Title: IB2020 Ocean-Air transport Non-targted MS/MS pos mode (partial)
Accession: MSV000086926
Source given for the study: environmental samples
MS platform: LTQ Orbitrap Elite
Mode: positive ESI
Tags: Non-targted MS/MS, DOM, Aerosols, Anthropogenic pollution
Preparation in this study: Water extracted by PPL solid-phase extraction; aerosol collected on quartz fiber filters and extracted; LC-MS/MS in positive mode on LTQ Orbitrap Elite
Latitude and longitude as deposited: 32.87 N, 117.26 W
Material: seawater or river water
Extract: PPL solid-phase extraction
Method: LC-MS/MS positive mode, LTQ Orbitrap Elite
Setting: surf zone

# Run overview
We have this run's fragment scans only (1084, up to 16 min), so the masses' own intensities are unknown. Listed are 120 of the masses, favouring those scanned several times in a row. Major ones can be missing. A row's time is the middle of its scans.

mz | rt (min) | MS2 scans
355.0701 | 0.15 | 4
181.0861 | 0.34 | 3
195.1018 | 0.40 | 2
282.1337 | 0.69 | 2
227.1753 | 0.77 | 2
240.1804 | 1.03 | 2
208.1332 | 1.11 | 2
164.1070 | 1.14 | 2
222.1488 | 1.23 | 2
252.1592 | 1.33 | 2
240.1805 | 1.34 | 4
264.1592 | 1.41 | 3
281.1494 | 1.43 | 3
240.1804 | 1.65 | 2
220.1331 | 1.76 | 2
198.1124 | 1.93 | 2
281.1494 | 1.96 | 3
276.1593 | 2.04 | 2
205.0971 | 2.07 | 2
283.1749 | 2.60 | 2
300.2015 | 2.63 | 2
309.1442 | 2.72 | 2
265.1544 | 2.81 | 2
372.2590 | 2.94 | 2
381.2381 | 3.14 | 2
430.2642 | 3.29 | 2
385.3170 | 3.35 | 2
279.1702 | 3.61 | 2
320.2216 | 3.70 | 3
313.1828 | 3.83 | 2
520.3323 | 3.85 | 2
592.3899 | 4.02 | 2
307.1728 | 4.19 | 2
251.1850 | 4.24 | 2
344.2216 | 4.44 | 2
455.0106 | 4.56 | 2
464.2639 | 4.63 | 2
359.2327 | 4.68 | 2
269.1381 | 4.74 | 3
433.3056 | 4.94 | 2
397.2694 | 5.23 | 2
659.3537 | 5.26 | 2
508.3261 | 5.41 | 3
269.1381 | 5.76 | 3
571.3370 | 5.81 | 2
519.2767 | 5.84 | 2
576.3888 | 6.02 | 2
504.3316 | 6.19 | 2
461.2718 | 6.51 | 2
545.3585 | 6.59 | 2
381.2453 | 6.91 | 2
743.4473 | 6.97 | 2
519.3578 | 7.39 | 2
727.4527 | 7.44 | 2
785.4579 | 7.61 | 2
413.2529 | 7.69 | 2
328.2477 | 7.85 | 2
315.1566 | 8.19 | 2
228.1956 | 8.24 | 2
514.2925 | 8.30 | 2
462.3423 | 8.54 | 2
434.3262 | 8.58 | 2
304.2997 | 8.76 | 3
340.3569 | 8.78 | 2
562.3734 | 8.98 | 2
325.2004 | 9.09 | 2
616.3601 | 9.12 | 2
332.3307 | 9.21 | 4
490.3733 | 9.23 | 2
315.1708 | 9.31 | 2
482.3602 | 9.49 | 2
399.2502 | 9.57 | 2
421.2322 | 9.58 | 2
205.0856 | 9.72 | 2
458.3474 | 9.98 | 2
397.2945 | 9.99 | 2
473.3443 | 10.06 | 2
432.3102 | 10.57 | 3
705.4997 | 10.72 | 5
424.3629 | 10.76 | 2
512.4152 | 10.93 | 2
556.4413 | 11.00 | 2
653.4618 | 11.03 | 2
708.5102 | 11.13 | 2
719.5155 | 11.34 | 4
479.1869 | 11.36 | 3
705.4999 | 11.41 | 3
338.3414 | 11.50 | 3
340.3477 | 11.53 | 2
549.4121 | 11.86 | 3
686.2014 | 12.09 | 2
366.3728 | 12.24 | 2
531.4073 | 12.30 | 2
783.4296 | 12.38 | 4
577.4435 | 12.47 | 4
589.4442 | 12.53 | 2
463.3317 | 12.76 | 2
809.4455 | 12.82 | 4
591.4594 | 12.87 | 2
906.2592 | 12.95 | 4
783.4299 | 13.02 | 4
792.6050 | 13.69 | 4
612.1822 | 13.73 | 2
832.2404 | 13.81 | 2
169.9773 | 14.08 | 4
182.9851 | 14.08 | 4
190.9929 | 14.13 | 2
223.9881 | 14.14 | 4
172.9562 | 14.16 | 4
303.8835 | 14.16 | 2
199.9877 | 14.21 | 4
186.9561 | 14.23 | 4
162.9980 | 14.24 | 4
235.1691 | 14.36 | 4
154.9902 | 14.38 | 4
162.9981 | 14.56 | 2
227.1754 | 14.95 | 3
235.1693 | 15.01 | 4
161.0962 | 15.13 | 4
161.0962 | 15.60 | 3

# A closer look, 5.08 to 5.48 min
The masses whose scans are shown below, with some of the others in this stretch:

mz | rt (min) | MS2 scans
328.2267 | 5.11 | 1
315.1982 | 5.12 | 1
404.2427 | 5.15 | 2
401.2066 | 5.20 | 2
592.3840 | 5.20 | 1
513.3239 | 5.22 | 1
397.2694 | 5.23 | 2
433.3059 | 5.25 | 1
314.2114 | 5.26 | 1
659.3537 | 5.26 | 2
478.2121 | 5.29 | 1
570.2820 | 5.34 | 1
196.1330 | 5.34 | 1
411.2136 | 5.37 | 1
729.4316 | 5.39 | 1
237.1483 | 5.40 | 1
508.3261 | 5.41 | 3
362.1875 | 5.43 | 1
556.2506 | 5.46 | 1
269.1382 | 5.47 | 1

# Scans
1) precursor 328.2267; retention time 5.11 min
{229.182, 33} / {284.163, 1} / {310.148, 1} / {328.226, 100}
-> Best ion formula, uncertain: C21H30NO2+.
Assigned peaks: 328.226: C21H30NO2+ (precursor) | 229.182: C16H23N+•

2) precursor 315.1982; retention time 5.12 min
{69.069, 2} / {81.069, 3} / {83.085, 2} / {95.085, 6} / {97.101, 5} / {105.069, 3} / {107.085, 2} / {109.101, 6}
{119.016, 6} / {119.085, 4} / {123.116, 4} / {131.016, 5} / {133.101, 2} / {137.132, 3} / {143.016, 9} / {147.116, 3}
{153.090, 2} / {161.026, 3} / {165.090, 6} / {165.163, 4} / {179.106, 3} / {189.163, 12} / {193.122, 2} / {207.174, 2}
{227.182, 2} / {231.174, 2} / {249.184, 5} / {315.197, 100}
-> Ranked ion formulas (unconfirmed): C17H31O3S+, score 0.62. If C17H31O3S+: assigned product ions: 249.184 C16H25O2+, 231.174 C16H23O+, 227.182 C14H27S+, 207.174 C14H23O+, 193.122 C12H17O2+, 189.163 C14H21+, 179.106 C11H15O2+, 165.163 C12H21+, 165.090 C10H13O2+, 161.026 C6H9O3S+, 153.090 C9H13O2+, 147.116 C11H15+, 143.016 C6H7O2S+, 137.132 C10H17+, 133.101 C10H13+, 131.016 C5H7O2S+, 123.116 C9H15+, 119.085 C9H11+, 119.016 C4H7O2S+, 109.101 C8H13+, 107.085 C8H11+, 105.069 C8H9+, 97.101 C7H13+, 95.085 C7H11+, 83.085 C6H11+, 81.069 C6H9+, 69.069 C5H9+.

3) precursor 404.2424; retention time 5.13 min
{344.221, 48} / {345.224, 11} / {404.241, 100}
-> Best ion formula, uncertain: C23H34NO5+.
Assigned peaks: 404.241: C23H34NO5+ (precursor) | 344.221: C21H30NO3+ (C2H4O2 lost)

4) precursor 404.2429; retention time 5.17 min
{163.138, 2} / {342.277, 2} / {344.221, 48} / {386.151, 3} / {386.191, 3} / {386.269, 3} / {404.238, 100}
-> Precursor loses C2H4O2 to 344.221. Ranked ion formulas (unconfirmed): C23H34NO5+, score 0.77. If right, neutral C23H33NO5, [M+H]+.

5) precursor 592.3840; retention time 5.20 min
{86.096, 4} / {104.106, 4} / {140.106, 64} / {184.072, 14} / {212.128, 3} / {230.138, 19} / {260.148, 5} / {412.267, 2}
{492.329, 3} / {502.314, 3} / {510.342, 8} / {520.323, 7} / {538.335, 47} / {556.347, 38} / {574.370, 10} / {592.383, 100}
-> Best ion formula, uncertain: C33H54NO8+. This scan alone may not settle the call.
Assigned peaks: 592.383: C33H54NO8+ (precursor) | 574.370: C33H52NO7+ (H2O lost) | 538.335: C29H48NO8+ (C4H6 lost) | 510.342: C28H48NO7+ (C5H6O lost) | 502.314: C29H44NO6+ (C4H10O2 lost) | 492.329: C28H46NO6+ | 260.148: C12H22NO5+ | 230.138: C11H20NO4+ | 212.128: C11H18NO3+ | 140.106: C8H14NO+ | 104.106: C5H14NO+ | 86.096: C5H12N+

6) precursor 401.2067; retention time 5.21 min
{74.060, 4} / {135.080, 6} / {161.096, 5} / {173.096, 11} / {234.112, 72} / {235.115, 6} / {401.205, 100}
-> Likely formula C22H28N2O5 ([M+H]+, ion C22H29N2O5+).
Assigned peaks: 401.205: C22H29N2O5+ (precursor) | 234.112: C13H16NO3+ | 173.096: C12H13O+ | 161.096: C11H13O+ | 135.080: C9H11O+ | 74.060: C3H8NO+
Candidates for C22H28N2O5 [M+H]+, with the chance of each: CC(Cc1ccc(OCC2CNC(=O)O2)cc1)NCC(O)COc1ccccc1 (in silico), p=20% | other, p=80%

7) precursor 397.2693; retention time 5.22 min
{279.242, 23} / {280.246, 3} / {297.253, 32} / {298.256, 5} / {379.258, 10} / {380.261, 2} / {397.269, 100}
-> Best ion formula, uncertain: C21H37N2O5+.
Assigned peaks: 397.269: C21H37N2O5+ (precursor) | 379.258: C21H35N2O4+ (H2O lost) | 297.253: C17H33N2O2+ | 279.242: C17H31N2O+

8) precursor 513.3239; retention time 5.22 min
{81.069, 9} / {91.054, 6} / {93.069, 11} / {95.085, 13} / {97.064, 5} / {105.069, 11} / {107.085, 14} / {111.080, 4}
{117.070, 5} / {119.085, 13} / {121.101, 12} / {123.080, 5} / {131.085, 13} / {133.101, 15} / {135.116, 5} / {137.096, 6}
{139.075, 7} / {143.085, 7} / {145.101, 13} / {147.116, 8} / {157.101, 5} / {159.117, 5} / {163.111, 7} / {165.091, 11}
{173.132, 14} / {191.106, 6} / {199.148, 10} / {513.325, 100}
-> Ranked ion formulas (unconfirmed): C28H49O6S+, score 0.86. If right, neutral C28H48O6S, [M+H]+. If C28H49O6S+: peaks explained: 199.148 C15H19+, 191.106 C12H15O2+, 173.132 C13H17+, 165.091 C10H13O2+, 163.111 C11H15O+, 159.117 C12H15+, 157.101 C12H13+, 147.116 C11H15+, 145.101 C11H13+, 143.085 C11H11+, 139.075 C8H11O2+, 137.096 C9H13O+, 135.116 C10H15+, 133.101 C10H13+, 131.085 C10H11+, 123.080 C8H11O+, 121.101 C9H13+, 119.085 C9H11+, 117.070 C9H9+, 111.080 C7H11O+, 107.085 C8H11+, 105.069 C8H9+, 97.064 C6H9O+, 95.085 C7H11+, 93.069 C7H9+, 91.054 C7H7+, 81.069 C6H9+.

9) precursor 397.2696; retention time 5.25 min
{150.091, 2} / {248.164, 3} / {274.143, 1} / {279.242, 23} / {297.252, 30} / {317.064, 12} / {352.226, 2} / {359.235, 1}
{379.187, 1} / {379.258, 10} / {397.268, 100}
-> Best ion formula, uncertain: C21H37N2O5+.
Assigned peaks: 397.268: C21H37N2O5+ (precursor) | 379.258: C21H35N2O4+ (H2O lost) | 297.252: C17H33N2O2+ | 279.242: C17H31N2O+ | 248.164: C15H22NO2+ | 150.091: C9H12NO+

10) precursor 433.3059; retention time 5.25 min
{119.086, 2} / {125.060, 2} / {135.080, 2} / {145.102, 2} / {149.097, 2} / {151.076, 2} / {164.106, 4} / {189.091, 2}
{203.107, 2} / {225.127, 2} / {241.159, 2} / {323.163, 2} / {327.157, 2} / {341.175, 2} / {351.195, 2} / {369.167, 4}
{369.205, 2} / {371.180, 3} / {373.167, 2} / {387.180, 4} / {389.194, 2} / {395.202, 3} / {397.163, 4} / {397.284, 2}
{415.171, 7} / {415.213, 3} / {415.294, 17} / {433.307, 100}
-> Precursor loses H2O to 415.294, 2 H2O to 397.284.

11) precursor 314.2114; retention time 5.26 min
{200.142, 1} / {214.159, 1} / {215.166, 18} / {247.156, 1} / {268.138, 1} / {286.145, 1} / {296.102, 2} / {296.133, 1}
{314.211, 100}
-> Ranked ion formulas (unconfirmed): C20H28NO2+, score 0.79. If right, neutral C20H27NO2, [M+H]+.

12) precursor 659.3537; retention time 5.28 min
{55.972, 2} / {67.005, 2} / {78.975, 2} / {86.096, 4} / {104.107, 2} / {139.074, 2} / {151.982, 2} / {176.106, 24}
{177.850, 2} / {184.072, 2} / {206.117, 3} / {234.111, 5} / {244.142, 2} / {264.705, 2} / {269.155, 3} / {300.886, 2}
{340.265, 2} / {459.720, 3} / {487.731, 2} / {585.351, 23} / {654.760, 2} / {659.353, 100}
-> Precursor loses C2H2O3 to 585.351. By mass alone: 104.107 C5H14NO+, 86.096 C5H12N+.

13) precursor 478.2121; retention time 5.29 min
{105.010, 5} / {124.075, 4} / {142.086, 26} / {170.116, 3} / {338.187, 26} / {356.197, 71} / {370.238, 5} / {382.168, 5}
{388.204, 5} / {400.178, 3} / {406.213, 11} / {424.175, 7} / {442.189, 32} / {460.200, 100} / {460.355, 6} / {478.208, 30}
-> Precursor loses H2O to 460.200, 2 H2O to 442.189. By mass alone: 142.086 C7H12NO2+.

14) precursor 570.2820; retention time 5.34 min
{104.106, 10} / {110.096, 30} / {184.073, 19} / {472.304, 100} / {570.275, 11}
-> A weak lead: LPS 22:6, C28H44NO9P, [M+H]+. This spectrum alone may not be enough to confirm it.
Assigned peaks: 570.275: C28H45NO9P+ (precursor) | 472.304: C28H42NO5+ (H3PO4 lost) | 184.073: C5H15NO4P+ | 110.096: C7H12N+ | 104.106: C5H14NO+

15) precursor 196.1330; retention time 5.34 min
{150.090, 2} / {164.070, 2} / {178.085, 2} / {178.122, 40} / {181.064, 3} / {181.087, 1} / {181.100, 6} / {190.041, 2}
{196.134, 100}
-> Composition C11H18NO2+; not identified further. This scan alone may not settle the call.
Assigned peaks: 196.134: C11H18NO2+ (precursor) | 178.122: C11H16NO+ (H2O lost) | 150.090: C9H12NO+ (C2H6O lost)

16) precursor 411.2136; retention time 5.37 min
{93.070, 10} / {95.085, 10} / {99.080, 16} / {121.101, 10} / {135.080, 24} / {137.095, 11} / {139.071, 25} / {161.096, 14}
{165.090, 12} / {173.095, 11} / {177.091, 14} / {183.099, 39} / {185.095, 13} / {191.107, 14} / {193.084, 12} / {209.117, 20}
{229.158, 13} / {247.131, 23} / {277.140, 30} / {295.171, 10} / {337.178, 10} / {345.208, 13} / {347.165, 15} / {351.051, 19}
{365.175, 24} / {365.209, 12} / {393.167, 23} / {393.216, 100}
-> By mass alone: 137.095 C9H13O+, 135.080 C9H11O+, 121.101 C9H13+, 99.080 C6H11O+, 95.085 C7H11+, 93.070 C7H9+.

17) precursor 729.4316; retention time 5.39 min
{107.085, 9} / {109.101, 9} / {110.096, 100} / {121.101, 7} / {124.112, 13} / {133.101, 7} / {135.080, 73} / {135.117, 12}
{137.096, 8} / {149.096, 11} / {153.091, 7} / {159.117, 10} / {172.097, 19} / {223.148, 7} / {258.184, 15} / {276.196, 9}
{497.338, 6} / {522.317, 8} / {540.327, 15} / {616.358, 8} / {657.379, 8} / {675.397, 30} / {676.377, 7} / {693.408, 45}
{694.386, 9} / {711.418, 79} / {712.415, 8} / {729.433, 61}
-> Likely formula C40H60N2O10 ([M+H]+, ion C40H61N2O10+). This scan alone may not settle the call.
Assigned peaks: 729.433: C40H61N2O10+ (precursor) | 711.418: C40H59N2O9+ (H2O lost) | 693.408: C40H57N2O8+ (2 H2O lost) | 675.397: C40H55N2O7+ (3 H2O lost) | 540.327: C29H48O9+• | 258.184: C17H24NO+ | 223.148: C17H19+ | 172.097: C8H14NO3+ | 159.117: C12H15+ | 153.091: C9H13O2+ | 149.096: C10H13O+ | 137.096: C9H13O+ | 135.117: C10H15+ | 135.080: C9H11O+ | 133.101: C10H13+ | 124.112: C8H14N+ | 121.101: C9H13+ | 110.096: C7H12N+ | 109.101: C8H13+ | 107.085: C8H11+

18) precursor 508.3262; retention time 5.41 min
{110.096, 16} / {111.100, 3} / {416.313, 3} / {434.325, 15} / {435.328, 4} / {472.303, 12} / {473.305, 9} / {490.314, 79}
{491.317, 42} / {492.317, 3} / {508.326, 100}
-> Likely formula C28H45NO7 ([M+H]+, ion C28H46NO7+).
Assigned peaks: 508.326: C28H46NO7+ (precursor) | 490.314: C28H44NO6+ (H2O lost) | 472.303: C28H42NO5+ (2 H2O lost) | 434.325: C26H44NO4+ (C2H2O3 lost) | 110.096: C7H12N+

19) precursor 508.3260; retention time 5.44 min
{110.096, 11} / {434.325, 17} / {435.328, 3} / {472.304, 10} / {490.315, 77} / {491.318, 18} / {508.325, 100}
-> Composition C28H46NO7+; not identified further.
Assigned peaks: 508.325: C28H46NO7+ (precursor) | 490.315: C28H44NO6+ (H2O lost) | 472.304: C28H42NO5+ (2 H2O lost) | 434.325: C26H44NO4+ (C2H2O3 lost) | 110.096: C7H12N+

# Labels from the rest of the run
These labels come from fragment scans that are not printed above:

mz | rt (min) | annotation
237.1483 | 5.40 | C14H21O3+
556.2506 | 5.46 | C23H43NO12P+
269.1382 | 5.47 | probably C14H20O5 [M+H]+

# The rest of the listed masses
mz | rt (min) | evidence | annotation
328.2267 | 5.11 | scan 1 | tentatively C21H30NO2+
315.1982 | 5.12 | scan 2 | no label
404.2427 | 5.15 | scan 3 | tentatively C23H34NO5+
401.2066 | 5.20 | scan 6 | probably C22H28N2O5 [M+H]+
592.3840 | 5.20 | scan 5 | tentatively C33H54NO8+
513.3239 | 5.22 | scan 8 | no label
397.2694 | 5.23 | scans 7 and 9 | tentatively C21H37N2O5+
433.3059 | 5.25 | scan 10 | no label
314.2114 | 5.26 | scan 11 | no label
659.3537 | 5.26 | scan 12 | no label
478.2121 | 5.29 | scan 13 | no label
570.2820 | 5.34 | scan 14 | tentatively LPS 22:6, C28H44NO9P [M+H]+
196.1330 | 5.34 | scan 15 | probably C11H18NO2+
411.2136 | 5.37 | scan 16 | no label
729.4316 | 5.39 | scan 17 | probably C40H60N2O10 [M+H]+
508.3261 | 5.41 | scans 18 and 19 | probably C28H45NO7 [M+H]+
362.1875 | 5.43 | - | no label